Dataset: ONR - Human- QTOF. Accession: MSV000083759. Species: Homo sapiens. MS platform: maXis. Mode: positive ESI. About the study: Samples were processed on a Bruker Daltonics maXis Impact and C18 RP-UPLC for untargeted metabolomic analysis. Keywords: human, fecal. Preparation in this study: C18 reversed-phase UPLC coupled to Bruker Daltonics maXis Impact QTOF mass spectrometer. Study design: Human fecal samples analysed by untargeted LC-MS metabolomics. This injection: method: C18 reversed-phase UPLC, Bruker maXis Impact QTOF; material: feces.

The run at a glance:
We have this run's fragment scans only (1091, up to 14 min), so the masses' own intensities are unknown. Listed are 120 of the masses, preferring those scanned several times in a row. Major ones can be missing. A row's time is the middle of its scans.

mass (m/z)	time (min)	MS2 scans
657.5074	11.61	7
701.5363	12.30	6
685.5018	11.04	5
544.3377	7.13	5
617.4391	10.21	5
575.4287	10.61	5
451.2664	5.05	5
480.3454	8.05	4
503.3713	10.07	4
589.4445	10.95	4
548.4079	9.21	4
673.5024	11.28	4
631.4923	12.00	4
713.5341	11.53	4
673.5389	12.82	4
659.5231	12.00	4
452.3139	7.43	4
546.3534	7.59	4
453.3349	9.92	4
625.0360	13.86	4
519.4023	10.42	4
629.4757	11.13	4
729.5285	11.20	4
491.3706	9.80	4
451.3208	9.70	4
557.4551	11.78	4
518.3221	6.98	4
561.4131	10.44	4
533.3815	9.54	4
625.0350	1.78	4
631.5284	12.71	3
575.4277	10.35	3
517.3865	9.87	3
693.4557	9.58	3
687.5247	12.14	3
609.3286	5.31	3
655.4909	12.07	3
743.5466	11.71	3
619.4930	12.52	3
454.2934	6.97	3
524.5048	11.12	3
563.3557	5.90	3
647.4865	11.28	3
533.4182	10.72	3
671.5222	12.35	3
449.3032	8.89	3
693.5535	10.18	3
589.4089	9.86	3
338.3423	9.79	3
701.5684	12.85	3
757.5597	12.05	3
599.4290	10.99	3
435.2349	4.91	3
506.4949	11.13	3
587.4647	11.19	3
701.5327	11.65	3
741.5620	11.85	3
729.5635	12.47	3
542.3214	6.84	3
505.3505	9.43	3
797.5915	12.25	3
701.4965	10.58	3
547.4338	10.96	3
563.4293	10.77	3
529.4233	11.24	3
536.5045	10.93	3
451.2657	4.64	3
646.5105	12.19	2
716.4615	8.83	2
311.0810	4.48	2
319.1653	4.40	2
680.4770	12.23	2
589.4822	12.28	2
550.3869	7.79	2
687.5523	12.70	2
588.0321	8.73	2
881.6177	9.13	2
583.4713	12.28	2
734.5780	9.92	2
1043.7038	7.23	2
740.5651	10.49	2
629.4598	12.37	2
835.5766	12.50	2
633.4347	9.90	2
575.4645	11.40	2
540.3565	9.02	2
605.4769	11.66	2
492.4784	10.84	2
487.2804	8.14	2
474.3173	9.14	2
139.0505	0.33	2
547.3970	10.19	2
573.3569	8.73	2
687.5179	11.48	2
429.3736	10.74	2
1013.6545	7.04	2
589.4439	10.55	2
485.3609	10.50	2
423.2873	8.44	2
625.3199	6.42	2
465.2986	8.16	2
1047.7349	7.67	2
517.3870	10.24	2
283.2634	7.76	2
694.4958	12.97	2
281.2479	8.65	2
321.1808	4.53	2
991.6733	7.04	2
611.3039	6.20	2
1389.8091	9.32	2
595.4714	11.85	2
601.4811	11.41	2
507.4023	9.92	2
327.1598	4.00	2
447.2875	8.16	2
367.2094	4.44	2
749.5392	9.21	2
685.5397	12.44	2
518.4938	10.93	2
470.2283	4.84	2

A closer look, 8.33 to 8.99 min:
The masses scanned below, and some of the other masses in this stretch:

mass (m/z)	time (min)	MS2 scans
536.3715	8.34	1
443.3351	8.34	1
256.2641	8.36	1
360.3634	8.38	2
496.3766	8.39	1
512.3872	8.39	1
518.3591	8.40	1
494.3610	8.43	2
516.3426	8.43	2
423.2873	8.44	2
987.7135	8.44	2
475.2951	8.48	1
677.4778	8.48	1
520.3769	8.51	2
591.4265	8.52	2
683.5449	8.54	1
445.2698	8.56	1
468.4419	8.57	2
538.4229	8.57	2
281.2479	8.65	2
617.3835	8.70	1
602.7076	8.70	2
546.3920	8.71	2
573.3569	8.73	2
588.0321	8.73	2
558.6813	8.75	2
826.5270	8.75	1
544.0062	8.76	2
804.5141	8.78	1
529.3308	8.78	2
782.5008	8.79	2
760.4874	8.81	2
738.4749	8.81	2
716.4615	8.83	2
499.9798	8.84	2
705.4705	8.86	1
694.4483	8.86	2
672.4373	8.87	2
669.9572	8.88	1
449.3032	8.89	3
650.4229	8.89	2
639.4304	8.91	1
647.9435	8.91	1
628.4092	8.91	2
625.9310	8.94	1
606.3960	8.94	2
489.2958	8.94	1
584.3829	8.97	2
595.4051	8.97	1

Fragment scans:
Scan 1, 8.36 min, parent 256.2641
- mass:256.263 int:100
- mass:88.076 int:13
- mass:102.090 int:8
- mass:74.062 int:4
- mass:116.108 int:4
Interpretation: Fragment formulas: 116.108 C6H14NO+, 88.076 C4H10NO+. Tentatively Palmitamide, CCCCCCCCCCCCCCCC(N)=O or a related isomer (C16H33NO, [M+H]+).
Possible structures for C16H33NO [M+H]+ (probability):
0.44 Palmitamide, CCCCCCCCCCCCCCCC(N)=O
0.04 N-tetradecylacetamide, CCCCCCCCCCCCCCNC(C)=O
0.52 something else

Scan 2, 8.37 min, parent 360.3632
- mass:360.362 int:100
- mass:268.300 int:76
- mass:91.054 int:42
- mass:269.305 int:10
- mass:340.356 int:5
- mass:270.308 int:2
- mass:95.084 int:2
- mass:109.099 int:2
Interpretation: Fragments: 268.300 C18H38N+, 91.054 C7H7+. [M]+ of C25H46N: Cetalkonium, CCCCCCCCCCCCCCCC[N+](C)(C)Cc1ccccc1, or an isomer much like it. Likely class: Benzene and substituted derivatives.

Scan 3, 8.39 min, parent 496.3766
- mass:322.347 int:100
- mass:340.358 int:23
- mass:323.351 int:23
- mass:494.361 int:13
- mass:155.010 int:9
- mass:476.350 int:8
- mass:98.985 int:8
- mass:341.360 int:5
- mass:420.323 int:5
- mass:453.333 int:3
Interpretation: Assigned ions: 340.358 C22H46NO+, 322.347 C22H44N+, 155.010 C3H8O5P+, 98.985 H4O4P+. C25H55NO6P+; most likely C25H54NO6P as [M+H]+. No structure assigned. Likely class: Glycerophospholipids.

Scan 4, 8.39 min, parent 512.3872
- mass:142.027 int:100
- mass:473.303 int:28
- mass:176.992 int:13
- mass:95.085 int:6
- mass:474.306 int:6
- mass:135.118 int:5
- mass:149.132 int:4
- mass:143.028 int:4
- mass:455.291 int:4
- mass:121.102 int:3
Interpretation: Fragment formulas: 142.027 C2H9NO4P+, 95.085 C7H11+. Best ion formula, uncertain: C29H55NO4P+.
Possible structures for C29H54NO4P [M+H]+ (probability):
0.12 CC(C)CCCC(C)C1CCC2C3CCC4CC(NCCOP(=O)(O)O)CCC4(C)C3CCC12C (in silico)
0.04 CC(C)CCCC(C)C1CCC2C3CCC4CC(OP(=O)(O)OCCN)CCC4(C)C3CCC12C (in silico)
0.84 something else

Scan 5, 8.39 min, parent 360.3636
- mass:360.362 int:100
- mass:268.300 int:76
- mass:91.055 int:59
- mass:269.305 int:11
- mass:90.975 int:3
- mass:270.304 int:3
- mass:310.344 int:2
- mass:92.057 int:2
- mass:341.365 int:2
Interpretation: Peaks explained: 268.300 C18H38N+, 91.055 C7H7+. [M]+ of C25H46N: Cetalkonium, CCCCCCCCCCCCCCCC[N+](C)(C)Cc1ccccc1, or an isomer much like it. Likely class: Benzene and substituted derivatives.

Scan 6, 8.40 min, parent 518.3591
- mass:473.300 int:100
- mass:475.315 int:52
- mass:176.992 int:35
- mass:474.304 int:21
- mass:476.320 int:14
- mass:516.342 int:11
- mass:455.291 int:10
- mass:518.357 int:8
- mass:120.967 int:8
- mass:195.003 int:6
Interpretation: Elutes with scan 3, and together they fit one molecule, C25H54NO6P, as [M+H]+ there and [M+Na]+ here. So this ion is probably C25H54NNaO6P+.

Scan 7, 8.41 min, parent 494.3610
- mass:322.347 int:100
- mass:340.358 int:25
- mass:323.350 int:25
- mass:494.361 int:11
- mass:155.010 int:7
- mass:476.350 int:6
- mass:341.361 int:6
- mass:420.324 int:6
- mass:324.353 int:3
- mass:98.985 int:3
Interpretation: Peaks explained: 340.358 C22H46NO+, 322.347 C22H44N+. C25H52NO6P, seen as [M+H]+: LPE O-20:1. (ether lysophosphatidylethanolamine)

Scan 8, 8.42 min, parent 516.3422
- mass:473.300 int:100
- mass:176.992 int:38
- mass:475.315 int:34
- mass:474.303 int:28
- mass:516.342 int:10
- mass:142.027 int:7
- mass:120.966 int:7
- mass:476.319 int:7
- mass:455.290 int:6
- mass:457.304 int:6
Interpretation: Elutes with scan 7, and together they fit one molecule, C25H52NO6P, as [M+H]+ there and [M+Na]+ here. Assigned ions: 475.315 C23H49NaO6P+, 473.300 C23H47NaO6P+, 176.992 C3H7NaO5P+. A weak lead: LPE O-20:1, C25H52NO6P, [M+Na]+.

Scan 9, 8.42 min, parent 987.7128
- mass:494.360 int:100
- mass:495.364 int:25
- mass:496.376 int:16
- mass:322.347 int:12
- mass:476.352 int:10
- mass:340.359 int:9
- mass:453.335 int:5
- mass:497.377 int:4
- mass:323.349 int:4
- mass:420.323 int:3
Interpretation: Appears at about the same time as scan 7, and the two masses fit one molecule, C25H52NO6P, as [M+H]+ there and [2M+H]+ here. So this ion is probably C50H105N2O12P2+.

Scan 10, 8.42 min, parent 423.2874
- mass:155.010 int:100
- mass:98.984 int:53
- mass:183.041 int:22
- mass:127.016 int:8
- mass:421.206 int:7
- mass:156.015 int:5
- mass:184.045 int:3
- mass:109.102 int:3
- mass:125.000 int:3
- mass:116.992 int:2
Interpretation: Fragments: 183.041 C5H12O5P+, 155.010 C3H8O5P+, 98.984 H4O4P+. A weak lead: LPA O-18:1, C21H43O6P, [M+H]+.

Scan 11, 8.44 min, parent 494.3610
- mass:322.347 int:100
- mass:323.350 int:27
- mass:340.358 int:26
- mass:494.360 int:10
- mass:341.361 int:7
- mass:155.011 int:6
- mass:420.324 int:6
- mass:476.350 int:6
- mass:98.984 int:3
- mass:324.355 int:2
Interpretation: Neutral losses: H2O (water) to 476.350, C3H6O2 (methyl acetate or propionic acid) to 420.324. C25H52NO6P, seen as [M+H]+: LPE O-20:1. Belongs to ether lysophosphatidylethanolamine.

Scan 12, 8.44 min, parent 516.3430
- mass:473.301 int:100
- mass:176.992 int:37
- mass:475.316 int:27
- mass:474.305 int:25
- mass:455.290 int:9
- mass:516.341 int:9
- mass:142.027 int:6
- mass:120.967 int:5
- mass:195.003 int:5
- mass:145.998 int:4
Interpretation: Appears at about the same time as scan 7, and together they fit one molecule, C25H52NO6P, as [M+H]+ there and [M+Na]+ here. Fragment formulas: 475.316 C23H49NaO6P+, 473.301 C23H47NaO6P+, 455.290 C23H45NaO5P+, 176.992 C3H7NaO5P+. A weak lead: LPE O-20:1, C25H52NO6P, [M+Na]+.

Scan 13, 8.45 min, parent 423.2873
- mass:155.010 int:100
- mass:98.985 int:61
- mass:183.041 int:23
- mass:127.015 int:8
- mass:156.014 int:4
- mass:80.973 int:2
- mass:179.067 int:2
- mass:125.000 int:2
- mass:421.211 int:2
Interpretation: Peaks explained: 155.010 C3H8O5P+, 98.985 H4O4P+. A weak lead: LPA O-18:1, C21H43O6P, [M+H]+.

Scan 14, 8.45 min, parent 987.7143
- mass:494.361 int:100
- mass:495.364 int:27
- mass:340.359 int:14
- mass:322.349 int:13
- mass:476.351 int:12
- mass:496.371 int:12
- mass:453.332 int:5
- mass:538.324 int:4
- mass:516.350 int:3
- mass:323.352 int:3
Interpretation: Elutes with scan 7, and together they fit one molecule, C25H52NO6P, as [M+H]+ there and [2M+H]+ here. That would make the ion C50H105N2O12P2+.

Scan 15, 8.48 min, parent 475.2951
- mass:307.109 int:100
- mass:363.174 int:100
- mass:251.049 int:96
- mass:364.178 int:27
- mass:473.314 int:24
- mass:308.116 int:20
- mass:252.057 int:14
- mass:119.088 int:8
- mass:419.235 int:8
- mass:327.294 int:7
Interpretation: Assigned product ions: 419.235 C24H36O4P+, 363.174 C20H28O4P+. C28H44O4P+; most likely C28H43O4P as [M+H]+. No structure assigned.

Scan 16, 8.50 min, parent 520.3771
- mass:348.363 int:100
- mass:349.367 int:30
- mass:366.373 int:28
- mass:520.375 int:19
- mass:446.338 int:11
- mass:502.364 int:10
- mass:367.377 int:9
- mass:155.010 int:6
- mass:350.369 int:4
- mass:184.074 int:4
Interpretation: Fragments: 366.373 C24H48NO+, 348.363 C24H46N+. Likely the lipid LPE O-22:2 (C27H54NO6P, [M+H]+).

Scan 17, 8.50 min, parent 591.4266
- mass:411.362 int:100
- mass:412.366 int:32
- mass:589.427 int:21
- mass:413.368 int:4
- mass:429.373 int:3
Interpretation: C35H59O7+; most likely C35H58O7 as [M+H]+. No structure assigned.
Possible structures for C35H58O7 [M+H]+ (probability):
0.47 CCC(CCC(C)C1CCC2C3C(=O)C=C4CC(OC5OC(CO)C(O)C(O)C5O)CCC4(C)C3CCC12C)C(C)C
0.53 something else

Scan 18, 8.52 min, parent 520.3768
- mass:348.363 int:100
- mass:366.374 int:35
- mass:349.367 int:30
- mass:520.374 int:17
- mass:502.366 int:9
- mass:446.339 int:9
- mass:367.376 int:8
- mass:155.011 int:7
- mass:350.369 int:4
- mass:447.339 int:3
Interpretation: Assigned ions: 502.366 C27H53NO5P+, 366.374 C24H48NO+, 348.363 C24H46N+. Likely the lipid LPE O-22:2 (C27H54NO6P, [M+H]+).

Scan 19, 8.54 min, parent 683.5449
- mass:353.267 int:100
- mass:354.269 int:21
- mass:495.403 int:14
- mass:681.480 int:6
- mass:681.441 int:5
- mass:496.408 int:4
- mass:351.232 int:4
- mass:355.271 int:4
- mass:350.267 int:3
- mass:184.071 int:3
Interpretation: Assigned product ions: 495.403 C28H56NaO5+, 353.267 C19H38NaO4+. Ion formula C38H76NaO8+; adduct and structure open.

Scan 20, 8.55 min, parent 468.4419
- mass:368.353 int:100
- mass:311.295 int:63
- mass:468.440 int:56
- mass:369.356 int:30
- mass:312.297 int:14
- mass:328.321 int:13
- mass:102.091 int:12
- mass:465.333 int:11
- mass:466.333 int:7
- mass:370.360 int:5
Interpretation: Peaks explained: 368.353 C23H46NO2+, 328.321 C20H42NO2+, 311.295 C20H39O2+, 102.091 C5H12NO+. Tentatively CCCCCCCCCCCCCCCCCC(=O)OCCN1C(C)(C)CC(O)CC1(C)C or a related isomer (C29H57NO3, [M+H]+). Likely class: Fatty Acyls.

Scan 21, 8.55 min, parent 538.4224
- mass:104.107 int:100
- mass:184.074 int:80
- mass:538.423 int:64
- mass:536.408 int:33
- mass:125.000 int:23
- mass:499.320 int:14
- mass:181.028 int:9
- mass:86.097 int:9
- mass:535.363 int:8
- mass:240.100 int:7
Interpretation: Fragments: 184.074 C5H15NO4P+, 104.107 C5H14NO+. A weak lead: LPC O-20:0, C28H60NO6P, [M+H]+.

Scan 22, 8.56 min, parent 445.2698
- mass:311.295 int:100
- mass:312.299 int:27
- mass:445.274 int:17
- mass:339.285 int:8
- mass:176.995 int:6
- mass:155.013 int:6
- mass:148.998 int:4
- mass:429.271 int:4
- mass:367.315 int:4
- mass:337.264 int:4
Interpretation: Formula candidates: C21H43NaO6P+, score 0.23.

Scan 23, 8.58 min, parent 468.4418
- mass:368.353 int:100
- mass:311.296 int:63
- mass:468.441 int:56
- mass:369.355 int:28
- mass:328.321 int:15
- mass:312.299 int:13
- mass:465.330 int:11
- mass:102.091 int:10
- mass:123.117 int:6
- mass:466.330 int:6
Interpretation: Assigned product ions: 368.353 C23H46NO2+, 328.321 C20H42NO2+, 311.296 C20H39O2+, 123.117 C9H15+, 102.091 C5H12NO+. Tentatively CCCCCCCCCCCCCCCCCC(=O)OCCN1C(C)(C)CC(O)CC1(C)C or a related isomer (C29H57NO3, [M+H]+). Likely class: Fatty Acyls.

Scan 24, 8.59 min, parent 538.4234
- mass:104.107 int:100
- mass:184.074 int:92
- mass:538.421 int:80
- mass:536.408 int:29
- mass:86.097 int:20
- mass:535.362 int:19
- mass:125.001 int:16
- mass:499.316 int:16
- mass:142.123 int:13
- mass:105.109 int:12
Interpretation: Small ions: 142.123 C8H16NO+, 104.107 C5H14NO+, 86.097 C5H12N+. Often a marker: 104.107 (choline); isomers are possible. Formula candidates: C28H61NO6P+, score 0.55. The first would be C28H60NO6P as [M+H]+. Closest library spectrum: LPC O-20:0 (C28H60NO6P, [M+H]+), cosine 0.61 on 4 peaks; too weak to name it.

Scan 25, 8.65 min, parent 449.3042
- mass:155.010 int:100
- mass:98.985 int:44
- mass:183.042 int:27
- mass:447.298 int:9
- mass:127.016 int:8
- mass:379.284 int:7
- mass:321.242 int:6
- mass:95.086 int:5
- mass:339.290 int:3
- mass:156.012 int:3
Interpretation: Small ions: 95.086 C7H11+. Formula candidates: C23H46O6P+, score 0.12.

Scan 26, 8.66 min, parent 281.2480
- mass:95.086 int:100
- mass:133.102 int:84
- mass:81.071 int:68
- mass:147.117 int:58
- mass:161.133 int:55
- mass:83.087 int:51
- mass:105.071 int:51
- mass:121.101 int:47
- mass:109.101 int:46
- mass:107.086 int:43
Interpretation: Peaks explained: 133.102 C10H13+, 95.086 C7H11+. Ion formula C18H33O2+; adduct and structure open. Likely class: Fatty Acyls.

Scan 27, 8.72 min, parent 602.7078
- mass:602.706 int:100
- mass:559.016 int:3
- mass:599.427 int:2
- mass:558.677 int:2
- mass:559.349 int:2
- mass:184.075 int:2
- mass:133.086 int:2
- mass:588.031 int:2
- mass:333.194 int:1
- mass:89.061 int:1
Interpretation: Small ions: 133.086 C6H13O3+. Often a marker: 133.086 (polyethylene glycol unit); isomers are possible.

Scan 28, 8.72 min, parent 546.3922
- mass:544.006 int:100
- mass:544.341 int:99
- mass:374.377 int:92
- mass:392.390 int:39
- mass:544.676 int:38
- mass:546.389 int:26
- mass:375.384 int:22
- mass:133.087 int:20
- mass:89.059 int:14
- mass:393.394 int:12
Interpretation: Small ions: 133.087 C6H13O3+. Often a marker: 133.087 (polyethylene glycol unit); isomers are possible.

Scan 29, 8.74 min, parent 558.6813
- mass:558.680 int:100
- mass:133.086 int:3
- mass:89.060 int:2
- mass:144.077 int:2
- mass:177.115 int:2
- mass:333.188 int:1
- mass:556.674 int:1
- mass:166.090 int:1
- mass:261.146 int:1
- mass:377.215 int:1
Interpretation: Small ions: 144.077 C5H10N3O2+, 133.086 C6H13O3+, 89.060 C4H9O2+. Often a marker: 133.086 (polyethylene glycol unit), 89.060 (polyethylene glycol unit); isomers are possible.

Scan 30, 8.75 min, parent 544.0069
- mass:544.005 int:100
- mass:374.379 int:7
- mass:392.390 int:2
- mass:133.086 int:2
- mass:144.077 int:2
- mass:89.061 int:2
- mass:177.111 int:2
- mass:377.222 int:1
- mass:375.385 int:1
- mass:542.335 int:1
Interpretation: Small ions: 144.077 C5H10N3O2+, 133.086 C6H13O3+. Often a marker: 133.086 (polyethylene glycol unit); isomers are possible.

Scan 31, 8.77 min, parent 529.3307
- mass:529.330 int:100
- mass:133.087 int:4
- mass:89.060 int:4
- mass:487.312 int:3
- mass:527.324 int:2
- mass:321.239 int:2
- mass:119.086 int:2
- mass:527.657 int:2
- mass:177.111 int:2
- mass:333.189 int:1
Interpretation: Small ions: 133.087 C6H13O3+, 119.086 C9H11+, 89.060 C4H9O2+. Often a marker: 133.087 (polyethylene glycol unit), 89.060 (polyethylene glycol unit); isomers are possible.

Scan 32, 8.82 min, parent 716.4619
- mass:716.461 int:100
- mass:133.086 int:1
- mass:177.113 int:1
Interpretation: Assigned ions: 177.113 C8H17O4+, 133.086 C6H13O3+. [M+NH4]+ of C34H66O12S; probably CCCCCCCCC=CCCCCCCCCOCCOCCOCCOCCOCCOCCOCCOC(=O)CS(=O)(=O)O or a near isomer.

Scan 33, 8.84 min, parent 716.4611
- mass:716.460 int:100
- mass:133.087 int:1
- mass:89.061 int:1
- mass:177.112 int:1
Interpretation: [M+NH4]+ of C34H66O12S; probably CCCCCCCCC=CCCCCCCCCOCCOCCOCCOCCOCCOCCOCCOC(=O)CS(=O)(=O)O or a near isomer. A better scan would help confirm this.

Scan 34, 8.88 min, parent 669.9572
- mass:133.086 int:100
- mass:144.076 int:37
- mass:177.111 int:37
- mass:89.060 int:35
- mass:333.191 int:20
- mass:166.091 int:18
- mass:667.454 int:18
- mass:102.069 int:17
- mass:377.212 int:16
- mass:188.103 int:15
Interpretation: Small ions: 133.086 C6H13O3+, 89.060 C4H9O2+. Often a marker: 133.086 (polyethylene glycol unit), 89.060 (polyethylene glycol unit); isomers are possible.

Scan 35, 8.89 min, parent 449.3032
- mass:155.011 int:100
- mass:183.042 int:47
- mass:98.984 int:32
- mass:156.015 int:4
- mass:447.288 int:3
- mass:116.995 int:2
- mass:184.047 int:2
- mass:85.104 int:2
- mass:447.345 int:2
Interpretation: Formula candidates: C25H46KO4+, score 0.09.

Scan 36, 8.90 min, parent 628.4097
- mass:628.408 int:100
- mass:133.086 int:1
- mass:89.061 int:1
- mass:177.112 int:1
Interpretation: Tentatively CCCCCCCCC=CCCCCCCCCOCCOCCOCCOCCOCCOC(=O)CS(=O)(=O)O or a related isomer (C30H58O10S, [M+NH4]+). A better scan would help confirm this.

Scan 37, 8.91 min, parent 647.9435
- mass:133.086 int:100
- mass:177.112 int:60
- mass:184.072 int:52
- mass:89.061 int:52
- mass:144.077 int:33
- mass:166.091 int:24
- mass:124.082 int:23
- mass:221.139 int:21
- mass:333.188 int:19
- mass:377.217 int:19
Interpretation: Small ions: 144.077 C5H10N3O2+, 133.086 C6H13O3+. Often a marker: 133.086 (polyethylene glycol unit); isomers are possible.

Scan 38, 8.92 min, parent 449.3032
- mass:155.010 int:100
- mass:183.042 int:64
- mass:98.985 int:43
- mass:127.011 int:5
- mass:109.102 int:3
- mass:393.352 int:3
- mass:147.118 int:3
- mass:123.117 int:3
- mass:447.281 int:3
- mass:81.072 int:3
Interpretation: Formula candidates: C28H42NaO3+, score 0.09.

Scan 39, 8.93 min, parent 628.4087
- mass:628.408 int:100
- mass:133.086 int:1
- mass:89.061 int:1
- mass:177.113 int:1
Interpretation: Tentatively CCCCCCCCC=CCCCCCCCCOCCOCCOCCOCCOCCOC(=O)CS(=O)(=O)O or a related isomer (C30H58O10S, [M+NH4]+). A better scan would help confirm this.

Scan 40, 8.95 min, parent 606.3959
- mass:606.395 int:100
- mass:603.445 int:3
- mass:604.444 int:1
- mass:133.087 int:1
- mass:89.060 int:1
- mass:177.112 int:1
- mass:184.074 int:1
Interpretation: Small ions: 133.087 C6H13O3+, 89.060 C4H9O2+. Often a marker: 133.087 (polyethylene glycol unit), 89.060 (polyethylene glycol unit); isomers are possible.

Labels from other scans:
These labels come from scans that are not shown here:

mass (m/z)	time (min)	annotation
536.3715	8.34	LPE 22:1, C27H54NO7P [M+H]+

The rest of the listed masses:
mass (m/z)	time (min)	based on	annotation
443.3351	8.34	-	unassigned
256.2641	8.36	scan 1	tentatively Palmitamide or an isomer, C16H33NO [M+H]+, usually a lab contaminant
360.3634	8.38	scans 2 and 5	Cetalkonium or an isomer, C25H46N [M]+, usually a lab contaminant
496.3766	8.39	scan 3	probably C25H54NO6P [M+H]+
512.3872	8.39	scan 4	tentatively C29H55NO4P+
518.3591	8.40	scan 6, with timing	probably [M+Na]+ of the molecule that gives 496.3766 (C25H54NO6P)
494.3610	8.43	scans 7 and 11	putatively LPE O-20:1, C25H52NO6P [M+H]+
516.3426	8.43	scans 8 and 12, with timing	probably [M+Na]+ of the molecule that gives 494.3610 (putatively LPE O-20:1)
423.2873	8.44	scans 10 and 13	tentatively LPA O-18:1, C21H43O6P [M+H]+
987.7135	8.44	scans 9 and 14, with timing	probably [2M+H]+ of the molecule that gives 494.3610 (putatively LPE O-20:1)
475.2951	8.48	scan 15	probably C28H43O4P [M+H]+
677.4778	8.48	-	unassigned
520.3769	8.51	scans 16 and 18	likely LPE O-22:2, C27H54NO6P [M+H]+
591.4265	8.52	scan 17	probably C35H58O7 [M+H]+
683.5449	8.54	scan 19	C38H76NaO8+
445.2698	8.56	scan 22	unassigned
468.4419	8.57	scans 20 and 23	tentatively CCCCCCCCCCCCCCCCCC(=O)OCCN1C(C)(C)CC(O)CC1(C)C or an isomer, C29H57NO3 [M+H]+, usually a lab contaminant
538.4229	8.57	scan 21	tentatively LPC O-20:0, C28H60NO6P [M+H]+
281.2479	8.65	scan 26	C18H33O2+
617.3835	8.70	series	likely a PEG-type polymer or detergent, one of a series 44.026 Da apart in neutral mass
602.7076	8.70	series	likely a PEG-type polymer or detergent, one of a series 44.026 Da apart in neutral mass
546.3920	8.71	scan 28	unassigned
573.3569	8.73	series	likely a PEG-type polymer or detergent, one of a series 44.026 Da apart in neutral mass
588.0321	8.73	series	likely a PEG-type polymer or detergent, one of a series 44.026 Da apart in neutral mass
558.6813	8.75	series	likely a PEG-type polymer or detergent, one of a series 44.026 Da apart in neutral mass
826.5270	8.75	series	likely a PEG-type polymer or detergent, one of a series 44.026 Da apart in neutral mass
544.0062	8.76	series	likely a PEG-type polymer or detergent, one of a series 44.026 Da apart in neutral mass
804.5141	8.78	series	likely a PEG-type polymer or detergent, one of a series 44.026 Da apart in neutral mass
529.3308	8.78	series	likely a PEG-type polymer or detergent, one of a series 44.026 Da apart in neutral mass
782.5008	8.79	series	likely a PEG-type polymer or detergent, one of a series 44.026 Da apart in neutral mass
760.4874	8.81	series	likely a PEG-type polymer or detergent, one of a series 44.026 Da apart in neutral mass
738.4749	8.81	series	likely a PEG-type polymer or detergent, one of a series 44.026 Da apart in neutral mass
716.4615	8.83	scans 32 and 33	likely CCCCCCCCC=CCCCCCCCCOCCOCCOCCOCCOCCOCCOCCOC(=O)CS(=O)(=O)O or an isomer, C34H66O12S [M+NH4]+, usually a lab contaminant
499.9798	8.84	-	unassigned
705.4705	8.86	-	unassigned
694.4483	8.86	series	likely a PEG-type polymer or detergent, one of a series 44.026 Da apart in neutral mass
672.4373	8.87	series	likely a PEG-type polymer or detergent, one of a series 44.026 Da apart in neutral mass
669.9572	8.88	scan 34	unassigned
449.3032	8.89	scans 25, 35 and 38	unassigned
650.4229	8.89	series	likely a PEG-type polymer or detergent, one of a series 44.026 Da apart in neutral mass
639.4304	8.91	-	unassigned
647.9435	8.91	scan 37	unassigned
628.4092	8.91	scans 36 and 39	tentatively CCCCCCCCC=CCCCCCCCCOCCOCCOCCOCCOCCOC(=O)CS(=O)(=O)O or an isomer, C30H58O10S [M+NH4]+, usually a lab contaminant
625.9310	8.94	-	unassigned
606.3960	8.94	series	likely a PEG-type polymer or detergent, one of a series 44.026 Da apart in neutral mass
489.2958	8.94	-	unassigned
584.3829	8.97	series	likely a PEG-type polymer or detergent, one of a series 44.026 Da apart in neutral mass
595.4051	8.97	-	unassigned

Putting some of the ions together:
- At 8.39 min, 2 masses probably come from one molecule, C25H54NO6P: 496.3766 [M+H]+ and 518.3591 [M+Na]+.
- At 8.43 min, 3 masses probably come from one molecule, putatively LPE O-20:1 (C25H52NO6P): 494.3610 [M+H]+, 516.3426 [M+Na]+ and 987.7135 [2M+H]+.